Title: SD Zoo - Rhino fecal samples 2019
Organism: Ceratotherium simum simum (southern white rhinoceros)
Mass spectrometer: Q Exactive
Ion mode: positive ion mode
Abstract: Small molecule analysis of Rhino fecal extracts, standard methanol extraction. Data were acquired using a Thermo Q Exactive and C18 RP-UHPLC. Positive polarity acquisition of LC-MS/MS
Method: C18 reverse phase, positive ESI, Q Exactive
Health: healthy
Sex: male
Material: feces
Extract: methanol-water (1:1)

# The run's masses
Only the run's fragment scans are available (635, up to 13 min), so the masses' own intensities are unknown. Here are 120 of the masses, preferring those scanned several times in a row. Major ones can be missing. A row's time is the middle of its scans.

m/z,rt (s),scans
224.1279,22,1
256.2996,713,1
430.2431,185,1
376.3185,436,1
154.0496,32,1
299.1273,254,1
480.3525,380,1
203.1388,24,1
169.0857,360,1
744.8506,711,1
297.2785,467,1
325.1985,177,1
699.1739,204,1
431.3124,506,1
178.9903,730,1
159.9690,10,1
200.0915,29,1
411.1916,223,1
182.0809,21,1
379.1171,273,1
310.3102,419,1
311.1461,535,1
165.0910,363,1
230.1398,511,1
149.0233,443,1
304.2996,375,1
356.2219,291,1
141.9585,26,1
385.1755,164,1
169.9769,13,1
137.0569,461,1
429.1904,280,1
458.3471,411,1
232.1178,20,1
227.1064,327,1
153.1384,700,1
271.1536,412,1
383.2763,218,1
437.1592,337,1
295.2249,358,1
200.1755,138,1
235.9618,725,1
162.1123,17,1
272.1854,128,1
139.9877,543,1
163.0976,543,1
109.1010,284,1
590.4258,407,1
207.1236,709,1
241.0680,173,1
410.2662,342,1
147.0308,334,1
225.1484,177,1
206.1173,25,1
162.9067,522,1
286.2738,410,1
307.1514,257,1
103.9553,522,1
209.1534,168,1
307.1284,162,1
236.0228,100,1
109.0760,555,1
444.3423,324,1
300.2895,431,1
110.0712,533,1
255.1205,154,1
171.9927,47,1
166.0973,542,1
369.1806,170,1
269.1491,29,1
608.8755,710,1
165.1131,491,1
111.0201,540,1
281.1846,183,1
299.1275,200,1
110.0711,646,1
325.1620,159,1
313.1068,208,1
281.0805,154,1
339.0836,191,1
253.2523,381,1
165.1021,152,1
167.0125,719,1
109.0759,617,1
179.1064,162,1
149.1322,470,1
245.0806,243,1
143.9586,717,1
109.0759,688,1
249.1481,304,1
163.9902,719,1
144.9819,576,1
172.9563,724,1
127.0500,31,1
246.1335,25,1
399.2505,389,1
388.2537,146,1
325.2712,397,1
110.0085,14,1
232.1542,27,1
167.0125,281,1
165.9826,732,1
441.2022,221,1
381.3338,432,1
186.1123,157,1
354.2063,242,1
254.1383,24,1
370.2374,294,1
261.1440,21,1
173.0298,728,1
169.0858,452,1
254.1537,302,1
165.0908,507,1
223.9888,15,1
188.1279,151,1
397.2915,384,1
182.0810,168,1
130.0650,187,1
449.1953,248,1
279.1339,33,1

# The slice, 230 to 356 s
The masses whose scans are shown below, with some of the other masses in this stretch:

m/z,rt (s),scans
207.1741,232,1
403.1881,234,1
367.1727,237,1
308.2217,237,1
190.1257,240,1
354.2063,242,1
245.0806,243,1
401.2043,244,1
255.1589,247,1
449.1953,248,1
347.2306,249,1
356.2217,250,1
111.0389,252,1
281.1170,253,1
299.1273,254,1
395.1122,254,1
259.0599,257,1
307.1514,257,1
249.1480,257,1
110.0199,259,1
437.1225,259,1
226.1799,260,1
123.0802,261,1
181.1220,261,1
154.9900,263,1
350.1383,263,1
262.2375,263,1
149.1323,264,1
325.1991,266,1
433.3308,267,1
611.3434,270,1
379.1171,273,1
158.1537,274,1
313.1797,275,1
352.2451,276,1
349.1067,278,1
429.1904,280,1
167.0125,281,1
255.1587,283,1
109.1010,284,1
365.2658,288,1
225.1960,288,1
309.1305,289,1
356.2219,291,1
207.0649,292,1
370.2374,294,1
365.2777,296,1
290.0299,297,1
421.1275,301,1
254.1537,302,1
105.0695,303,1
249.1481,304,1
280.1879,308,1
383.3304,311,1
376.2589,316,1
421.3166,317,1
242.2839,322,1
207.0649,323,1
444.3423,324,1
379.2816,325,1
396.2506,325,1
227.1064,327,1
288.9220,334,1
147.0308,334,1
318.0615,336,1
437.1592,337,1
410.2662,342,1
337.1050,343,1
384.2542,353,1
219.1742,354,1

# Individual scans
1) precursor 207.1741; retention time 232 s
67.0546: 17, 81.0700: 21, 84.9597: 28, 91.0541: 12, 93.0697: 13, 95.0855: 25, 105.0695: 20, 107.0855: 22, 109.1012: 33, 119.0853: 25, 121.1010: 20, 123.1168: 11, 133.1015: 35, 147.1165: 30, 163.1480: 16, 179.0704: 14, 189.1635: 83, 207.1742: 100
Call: Ion C14H23O+, likely [M+H]+ of C14H22O; structure open. Estimated probability 0.72.
Annotated peaks: 67.0546: C5H7+; 81.0700: C6H9+; 91.0541: C7H7+; 93.0697: C7H9+; 95.0855: C7H11+; 105.0695: C8H9+; 107.0855: C8H11+; 109.1012: C8H13+ loss of C6H10O; 119.0853: C9H11+ loss of C5H12O; 121.1010: C9H13+ loss of C5H10O; 123.1168: C9H15+ loss of C5H8O; 133.1015: C10H13+ loss of C4H10O; 147.1165: C11H15+ loss of C3H8O; 163.1480: C12H19+ loss of C2H4O; 189.1635: C14H21+ loss of H2O; 207.1742: C14H23O+ precursor

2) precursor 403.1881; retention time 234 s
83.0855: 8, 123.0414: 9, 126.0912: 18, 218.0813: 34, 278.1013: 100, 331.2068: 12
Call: Tentative composition C24H28NaO4+. This ion alone may not settle the call. Much of the strong signal is not assigned to this ion.

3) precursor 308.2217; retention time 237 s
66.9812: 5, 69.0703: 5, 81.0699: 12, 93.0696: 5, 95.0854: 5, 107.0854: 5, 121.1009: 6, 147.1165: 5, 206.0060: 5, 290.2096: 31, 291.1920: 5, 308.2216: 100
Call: The ion is C18H30NO3+.

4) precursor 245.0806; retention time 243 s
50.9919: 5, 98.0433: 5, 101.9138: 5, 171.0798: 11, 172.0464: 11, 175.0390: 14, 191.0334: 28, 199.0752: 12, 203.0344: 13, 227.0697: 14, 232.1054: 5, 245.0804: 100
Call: The ion is C14H13O4+. Estimated probability 1.00. Class: Coumarins and derivatives.
Annotated peaks: 171.0798: C12H11O+ loss of C2H2O3; 175.0390: C10H7O3+ loss of C4H6O; 191.0334: C10H7O4+ loss of C4H6; 199.0752: C13H11O2+ loss of CH2O2; 203.0344: C11H7O4+ loss of C3H6; 227.0697: C14H11O3+ loss of H2O; 245.0804: C14H13O4+ precursor

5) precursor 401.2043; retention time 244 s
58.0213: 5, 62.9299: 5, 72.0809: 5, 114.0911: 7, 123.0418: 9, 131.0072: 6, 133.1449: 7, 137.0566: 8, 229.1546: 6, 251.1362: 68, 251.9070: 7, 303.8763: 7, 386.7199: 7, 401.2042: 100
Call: Tentative composition C20H30N2NaO5+. Estimated probability 0.79.
Annotated peaks: 72.0809: C4H10N+; 114.0911: C6H12NO+; 123.0418: C5H8NaO2+; 229.1546: C11H21N2O3+; 251.1362: C11H20N2NaO3+; 401.2042: C20H30N2NaO5+ precursor

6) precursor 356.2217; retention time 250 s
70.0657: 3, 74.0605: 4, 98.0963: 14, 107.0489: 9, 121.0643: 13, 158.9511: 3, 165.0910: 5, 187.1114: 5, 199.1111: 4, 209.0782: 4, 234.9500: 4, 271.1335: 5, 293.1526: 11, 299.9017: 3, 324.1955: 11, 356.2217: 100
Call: The ion is C22H30NO3+. Estimated probability 0.98.
Annotated peaks: 70.0657: C4H8N+; 74.0605: C3H8NO+; 98.0963: C6H12N+; 107.0489: C7H7O+; 121.0643: C8H9O+; 165.0910: C10H13O2+; 187.1114: C13H15O+; 199.1111: C14H15O+; 271.1335: C17H19O3+ loss of C5H11N; 293.1526: C20H21O2+; 324.1955: C21H26NO2+ loss of CH4O; 356.2217: C22H30NO3+ precursor

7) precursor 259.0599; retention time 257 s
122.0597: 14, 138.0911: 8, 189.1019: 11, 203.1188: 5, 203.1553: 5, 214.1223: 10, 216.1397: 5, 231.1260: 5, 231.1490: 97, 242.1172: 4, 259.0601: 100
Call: Fragments with one fitting formula: 122.0597 C7H8NO+.

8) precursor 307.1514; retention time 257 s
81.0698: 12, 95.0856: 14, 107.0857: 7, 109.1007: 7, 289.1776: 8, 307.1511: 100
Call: Tentative composition C15H24NaO5+. Estimated probability 0.50.
Annotated peaks: 81.0698: C6H9+; 95.0856: C7H11+; 107.0857: C8H11+; 109.1007: C8H13+; 307.1511: C15H24NaO5+ precursor
Possible structures for C15H24O5 [M+Na]+ (probability): COC(=O)CC12CCC3(OO1)C(C)(C)CCCC3(C)O2, p=12%; not listed, p=88%

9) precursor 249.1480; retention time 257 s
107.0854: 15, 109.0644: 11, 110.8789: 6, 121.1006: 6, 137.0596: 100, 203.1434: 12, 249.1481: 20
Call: The ion is C15H21O3+. Estimated probability 1.00.
Annotated peaks: 107.0854: C8H11+; 109.0644: C7H9O+; 121.1006: C9H13+; 137.0596: C8H9O2+; 203.1434: C14H19O+ loss of CH2O2; 249.1481: C15H21O3+ precursor

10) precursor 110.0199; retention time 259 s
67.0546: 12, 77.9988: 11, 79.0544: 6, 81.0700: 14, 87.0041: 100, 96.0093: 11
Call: No annotation.

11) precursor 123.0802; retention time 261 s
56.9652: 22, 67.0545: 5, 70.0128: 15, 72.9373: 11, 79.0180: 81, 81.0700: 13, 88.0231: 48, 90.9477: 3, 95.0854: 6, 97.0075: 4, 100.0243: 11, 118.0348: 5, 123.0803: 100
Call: Ion C8H11O+, likely [M+H]+ of C8H10O; structure open.

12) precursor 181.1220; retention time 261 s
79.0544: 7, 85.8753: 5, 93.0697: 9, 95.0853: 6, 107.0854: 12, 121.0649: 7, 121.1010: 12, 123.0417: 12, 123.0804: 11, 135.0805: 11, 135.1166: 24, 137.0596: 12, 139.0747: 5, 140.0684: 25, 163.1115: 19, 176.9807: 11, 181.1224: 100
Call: [M+H]+ of C11H16O2; best candidate, uncertain: Dihydroactinidiolide, CC1(C)CCCC2(C)OC(=O)C=C12. Estimated probability 0.62. Class: Benzofurans.
Annotated peaks: 79.0544: C6H7+; 93.0697: C7H9+ loss of C4H8O2; 95.0853: C7H11+ loss of C4H6O2; 107.0854: C8H11+ loss of C3H6O2; 121.0649: C8H9O+ loss of C3H8O; 121.1010: C9H13+ loss of C2H4O2; 123.0804: C8H11O+ loss of C3H6O; 135.0805: C9H11O+ loss of C2H6O; 135.1166: C10H15+ loss of CH2O2; 137.0596: C8H9O2+ loss of C3H8; 139.0747: C8H11O2+ loss of C3H6; 163.1115: C11H15O+ loss of H2O; 181.1224: C11H17O2+ precursor
Possible structures for C11H16O2 [M+H]+ (probability): Dihydroactinidiolide, CC1(C)CCCC2(C)OC(=O)C=C12, p=62%; 3,4-dimethyl-1-oxaspiro[4.5]dec-3-en-2-one, CC1=C(C)C2(CCCCC2)OC1=O, p=7%; CC1=C(C)C2(C)CC(=O)OC2(C)C1, p=3%; not listed, p=28%

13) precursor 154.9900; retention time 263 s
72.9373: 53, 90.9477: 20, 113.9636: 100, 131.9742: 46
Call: Reads as inorganic or metal-containing ion. Estimated probability 0.80.

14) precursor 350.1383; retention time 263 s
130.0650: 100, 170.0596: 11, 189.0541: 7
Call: Tentative composition C21H20NO4+. Estimated probability 0.71.
Annotated peaks: 130.0650: C9H8N+; 170.0596: C11H8NO+; 189.0541: C11H9O3+

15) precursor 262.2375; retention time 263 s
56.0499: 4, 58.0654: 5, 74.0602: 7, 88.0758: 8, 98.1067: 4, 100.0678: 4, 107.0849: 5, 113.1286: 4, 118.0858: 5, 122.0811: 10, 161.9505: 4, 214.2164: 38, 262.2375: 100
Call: Tentatively N,N-bis(2-hydroxyethyl)decan-1-amine oxide, CCCCCCCCCC[N+]([O-])(CCO)CCO or a related isomer (C14H31NO3, [M+H]+). Estimated probability 0.62.
Annotated peaks: 56.0499: C3H6N+; 58.0654: C3H8N+; 74.0602: C3H8NO+; 88.0758: C4H10NO+; 107.0849: C8H11+; 118.0858: C5H12NO2+; 122.0811: C4H12NO3+; 214.2164: C13H28NO+ loss of CH4O2; 262.2375: C14H32NO3+ precursor

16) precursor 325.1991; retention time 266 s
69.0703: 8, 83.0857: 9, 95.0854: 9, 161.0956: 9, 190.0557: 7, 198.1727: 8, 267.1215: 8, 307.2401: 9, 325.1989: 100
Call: Tentative composition C21H26NO2+. What was isolated is the M+1 isotope of that ion. Estimated probability 0.55.

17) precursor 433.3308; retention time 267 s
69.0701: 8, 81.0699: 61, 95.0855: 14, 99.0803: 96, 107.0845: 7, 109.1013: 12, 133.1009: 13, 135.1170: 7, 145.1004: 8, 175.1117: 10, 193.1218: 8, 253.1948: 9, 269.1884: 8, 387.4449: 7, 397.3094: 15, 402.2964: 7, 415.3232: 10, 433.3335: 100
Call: The ion is C27H45O4+. Estimated probability 1.00. Class: Steroids and steroid derivatives.
Annotated peaks: 69.0701: C5H9+; 81.0699: C6H9+; 95.0855: C7H11+; 99.0803: C6H11O+; 109.1013: C8H13+; 133.1009: C10H13+; 135.1170: C10H15+; 145.1004: C11H13+; 175.1117: C12H15O+; 193.1218: C12H17O2+; 397.3094: C27H41O2+ loss of 2 H2O; 433.3335: C27H45O4+ precursor

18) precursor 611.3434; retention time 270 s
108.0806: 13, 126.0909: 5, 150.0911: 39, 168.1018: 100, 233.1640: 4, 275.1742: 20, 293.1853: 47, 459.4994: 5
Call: Ion C33H47N4O7+, likely [M+H]+ of C33H46N4O7; structure open. Estimated probability 0.79. Class: Tetrapyrroles and derivatives. This scan alone may not settle the call.
Annotated peaks: 108.0806: C7H10N+; 126.0909: C7H12NO+; 150.0911: C9H12NO+; 168.1018: C9H14NO2+; 233.1640: C14H21N2O+; 293.1853: C16H25N2O3+

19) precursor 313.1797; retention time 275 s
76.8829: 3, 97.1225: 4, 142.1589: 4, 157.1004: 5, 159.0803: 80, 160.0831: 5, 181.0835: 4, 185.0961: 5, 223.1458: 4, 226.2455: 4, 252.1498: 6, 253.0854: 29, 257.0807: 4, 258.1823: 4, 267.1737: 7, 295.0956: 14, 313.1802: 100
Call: The ion is C20H25O3+. Estimated probability 0.96.
Annotated peaks: 157.1004: C12H13+; 159.0803: C11H11O+; 185.0961: C13H13O+; 267.1737: C19H23O+ loss of CH2O2; 313.1802: C20H25O3+ precursor

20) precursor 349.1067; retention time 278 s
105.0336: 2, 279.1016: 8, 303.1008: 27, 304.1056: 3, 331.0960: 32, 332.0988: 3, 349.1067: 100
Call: The ion is C21H17O5+. Estimated probability 1.00.
Annotated peaks: 105.0336: C7H5O+; 279.1016: C18H15O3+ loss of C3H2O2; 303.1008: C20H15O3+ loss of CH2O2; 331.0960: C21H15O4+ loss of H2O; 349.1067: C21H17O5+ precursor

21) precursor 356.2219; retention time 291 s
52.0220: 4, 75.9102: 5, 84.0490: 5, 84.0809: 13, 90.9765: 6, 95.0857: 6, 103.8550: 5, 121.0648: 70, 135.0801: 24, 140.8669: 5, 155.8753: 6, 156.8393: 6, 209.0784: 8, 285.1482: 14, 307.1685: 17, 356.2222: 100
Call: The ion is C22H30NO3+. Estimated probability 1.00.
Annotated peaks: 84.0809: C5H10N+; 95.0857: C7H11+; 121.0648: C8H9O+; 135.0801: C9H11O+; 285.1482: C18H21O3+ loss of C4H9N; 307.1685: C21H23O2+; 356.2222: C22H30NO3+ precursor

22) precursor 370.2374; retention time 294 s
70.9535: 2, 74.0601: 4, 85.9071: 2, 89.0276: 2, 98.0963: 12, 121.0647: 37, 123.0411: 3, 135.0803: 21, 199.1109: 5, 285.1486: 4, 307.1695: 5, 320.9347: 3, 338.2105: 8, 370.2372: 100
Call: Ion C23H32NO3+, likely [M+H]+ of C23H31NO3; structure open. Estimated probability 0.89.
Annotated peaks: 74.0601: C3H8NO+; 98.0963: C6H12N+; 121.0647: C8H9O+; 135.0803: C9H11O+; 199.1109: C14H15O+; 285.1486: C18H21O3+ loss of C5H11N; 307.1695: C21H23O2+; 338.2105: C22H28NO2+ loss of CH4O; 370.2372: C23H32NO3+ precursor

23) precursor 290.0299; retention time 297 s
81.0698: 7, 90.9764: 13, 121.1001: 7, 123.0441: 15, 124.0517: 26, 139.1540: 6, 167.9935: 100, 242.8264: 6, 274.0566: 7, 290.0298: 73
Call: Ranked ion formulas (unconfirmed): C14H12NO2S2+ 0.88. Top candidate: [M+H]+ of C14H11NO2S2. If C14H12NO2S2+: peaks explained: 167.9935 C7H6NS2+, 123.0441 C7H7O2+.

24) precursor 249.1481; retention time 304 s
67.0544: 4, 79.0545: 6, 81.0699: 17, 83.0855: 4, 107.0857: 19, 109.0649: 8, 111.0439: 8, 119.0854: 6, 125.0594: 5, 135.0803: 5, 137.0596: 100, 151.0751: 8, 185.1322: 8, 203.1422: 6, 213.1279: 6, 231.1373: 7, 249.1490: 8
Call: The ion is C15H21O3+. Estimated probability 1.00.
Annotated peaks: 67.0544: C5H7+; 79.0545: C6H7+; 81.0699: C6H9+; 83.0855: C6H11+; 107.0857: C8H11+; 109.0649: C7H9O+; 111.0439: C6H7O2+; 119.0854: C9H11+; 125.0594: C7H9O2+; 135.0803: C9H11O+; 137.0596: C8H9O2+; 151.0751: C9H11O2+ loss of C6H10O; 185.1322: C14H17+ loss of CH2O2 + H2O; 203.1422: C14H19O+ loss of CH2O2; 213.1279: C15H17O+ loss of 2 H2O; 231.1373: C15H19O2+ loss of H2O; 249.1490: C15H21O3+ precursor

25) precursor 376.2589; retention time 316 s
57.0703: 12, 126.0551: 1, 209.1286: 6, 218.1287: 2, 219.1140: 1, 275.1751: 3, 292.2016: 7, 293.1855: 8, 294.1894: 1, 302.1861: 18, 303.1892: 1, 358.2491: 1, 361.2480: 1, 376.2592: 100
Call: The ion is C21H34N3O3+. Estimated probability 0.93. Class: Benzene and substituted derivatives.
Annotated peaks: 57.0703: C4H9+; 126.0551: C6H8NO2+; 209.1286: C11H17N2O2+; 218.1287: C12H16N3O+; 275.1751: C16H23N2O2+; 292.2016: C16H26N3O2+ loss of C5H8O; 293.1855: C16H25N2O3+ loss of C5H9N; 302.1861: C17H24N3O2+ loss of C4H10O; 358.2491: C21H32N3O2+ loss of H2O; 376.2592: C21H34N3O3+ precursor

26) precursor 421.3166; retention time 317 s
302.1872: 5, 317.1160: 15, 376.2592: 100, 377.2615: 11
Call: Precursor loses C2H7N to 376.2592. Ranked ion formulas (unconfirmed): C23H41N4O3+ 0.17.

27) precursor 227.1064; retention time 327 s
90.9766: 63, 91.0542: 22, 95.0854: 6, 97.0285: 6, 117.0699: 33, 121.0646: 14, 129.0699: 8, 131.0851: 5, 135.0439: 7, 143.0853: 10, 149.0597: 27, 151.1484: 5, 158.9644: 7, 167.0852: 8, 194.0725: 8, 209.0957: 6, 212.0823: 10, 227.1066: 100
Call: Tentative composition C15H15O2+. Estimated probability 0.76.
Annotated peaks: 91.0542: C7H7+; 95.0854: C7H11+; 97.0285: C5H5O2+; 117.0699: C9H9+; 121.0646: C8H9O+; 129.0699: C10H9+ loss of C5H6O2; 131.0851: C10H11+ loss of C5H4O2; 135.0439: C8H7O2+ loss of C7H8; 143.0853: C11H11+ loss of C4H4O2; 149.0597: C9H9O2+ loss of C6H6; 167.0852: C13H11+ loss of C2H4O2; 194.0725: C14H10O+•; 209.0957: C15H13O+ loss of H2O; 212.0823: C14H12O2+•; 227.1066: C15H15O2+ precursor
Possible structures for C15H14O2 [M+H]+ (probability): Pinosylvin methyl ether, COc1cc(O)cc(C=Cc2ccccc2)c1, p=47%; not listed, p=53%

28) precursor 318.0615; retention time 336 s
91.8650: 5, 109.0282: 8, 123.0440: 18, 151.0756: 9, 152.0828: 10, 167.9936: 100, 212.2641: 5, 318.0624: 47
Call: Tentative composition C16H16NO2S2+. Estimated probability 0.58.
Annotated peaks: 109.0282: C6H5O2+; 123.0440: C7H7O2+; 151.0756: C9H11O2+; 167.9936: C7H6NS2+; 318.0624: C16H16NO2S2+ precursor

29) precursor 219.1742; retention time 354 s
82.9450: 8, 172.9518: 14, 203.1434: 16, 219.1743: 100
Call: The ion is C15H23O+.

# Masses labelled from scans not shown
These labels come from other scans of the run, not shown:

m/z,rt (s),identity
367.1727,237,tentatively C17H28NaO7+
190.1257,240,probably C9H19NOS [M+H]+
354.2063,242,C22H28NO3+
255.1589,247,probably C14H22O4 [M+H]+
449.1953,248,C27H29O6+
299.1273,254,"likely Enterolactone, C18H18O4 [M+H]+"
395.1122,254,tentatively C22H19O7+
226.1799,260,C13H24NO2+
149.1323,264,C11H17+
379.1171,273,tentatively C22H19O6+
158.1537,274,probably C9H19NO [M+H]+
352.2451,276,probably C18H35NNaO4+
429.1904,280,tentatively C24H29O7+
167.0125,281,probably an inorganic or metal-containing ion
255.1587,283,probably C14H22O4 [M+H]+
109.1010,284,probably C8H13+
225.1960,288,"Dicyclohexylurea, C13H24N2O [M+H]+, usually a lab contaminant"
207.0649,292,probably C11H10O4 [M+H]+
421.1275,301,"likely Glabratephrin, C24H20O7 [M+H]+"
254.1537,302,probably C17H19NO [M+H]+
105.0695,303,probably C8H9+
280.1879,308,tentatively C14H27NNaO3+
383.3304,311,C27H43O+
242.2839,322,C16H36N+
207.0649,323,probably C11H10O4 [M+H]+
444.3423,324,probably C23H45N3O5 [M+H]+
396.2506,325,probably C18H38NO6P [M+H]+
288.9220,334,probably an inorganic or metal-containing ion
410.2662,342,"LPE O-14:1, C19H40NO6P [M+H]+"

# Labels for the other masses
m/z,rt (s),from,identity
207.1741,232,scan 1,probably C14H22O [M+H]+
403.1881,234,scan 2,tentatively C24H28NaO4+ (the spectrum may be mixed)
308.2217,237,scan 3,probably C18H30NO3+
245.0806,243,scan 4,C14H13O4+
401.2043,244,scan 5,tentatively C20H30N2NaO5+
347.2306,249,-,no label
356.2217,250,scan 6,C22H30NO3+
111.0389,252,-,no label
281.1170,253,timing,probably [M+H-H2O]+ of the molecule that gives 299.1273 (likely Enterolactone)
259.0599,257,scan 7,no label
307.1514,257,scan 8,tentatively C15H24NaO5+
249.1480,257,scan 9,C15H21O3+
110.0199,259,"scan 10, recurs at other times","no label (perhaps background, or a peak's tail)"
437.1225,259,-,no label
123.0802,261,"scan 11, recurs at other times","probably C8H10O [M+H]+ (perhaps background, or a peak's tail)"
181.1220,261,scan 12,"tentatively Dihydroactinidiolide, C11H16O2 [M+H]+"
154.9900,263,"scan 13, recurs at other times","probably an inorganic or metal-containing ion (perhaps background, or a peak's tail)"
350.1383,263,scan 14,tentatively C21H20NO4+
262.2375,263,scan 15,"tentatively N,N-bis(2-hydroxyethyl)decan-1-amine oxide or an isomer, C14H31NO3 [M+H]+, usually a lab contaminant"
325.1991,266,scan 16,perhaps an isotope peak of C21H26NO2+
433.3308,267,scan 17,C27H45O4+
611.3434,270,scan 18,probably C33H46N4O7 [M+H]+
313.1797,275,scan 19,C20H25O3+
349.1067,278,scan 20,C21H17O5+
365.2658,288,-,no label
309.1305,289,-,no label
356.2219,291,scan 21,C22H30NO3+
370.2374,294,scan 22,probably C23H31NO3 [M+H]+
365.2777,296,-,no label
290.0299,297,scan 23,no label
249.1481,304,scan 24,C15H21O3+
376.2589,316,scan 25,C21H34N3O3+
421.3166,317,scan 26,no label
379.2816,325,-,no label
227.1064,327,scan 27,tentatively C15H15O2+
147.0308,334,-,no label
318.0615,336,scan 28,tentatively C16H16NO2S2+
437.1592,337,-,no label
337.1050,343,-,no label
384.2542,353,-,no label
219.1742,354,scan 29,probably C15H23O+

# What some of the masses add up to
- At 254 s, 2 masses probably come from one molecule, likely Enterolactone (C18H18O4): 299.1273 [M+H]+ and 281.1170 [M+H-H2O]+.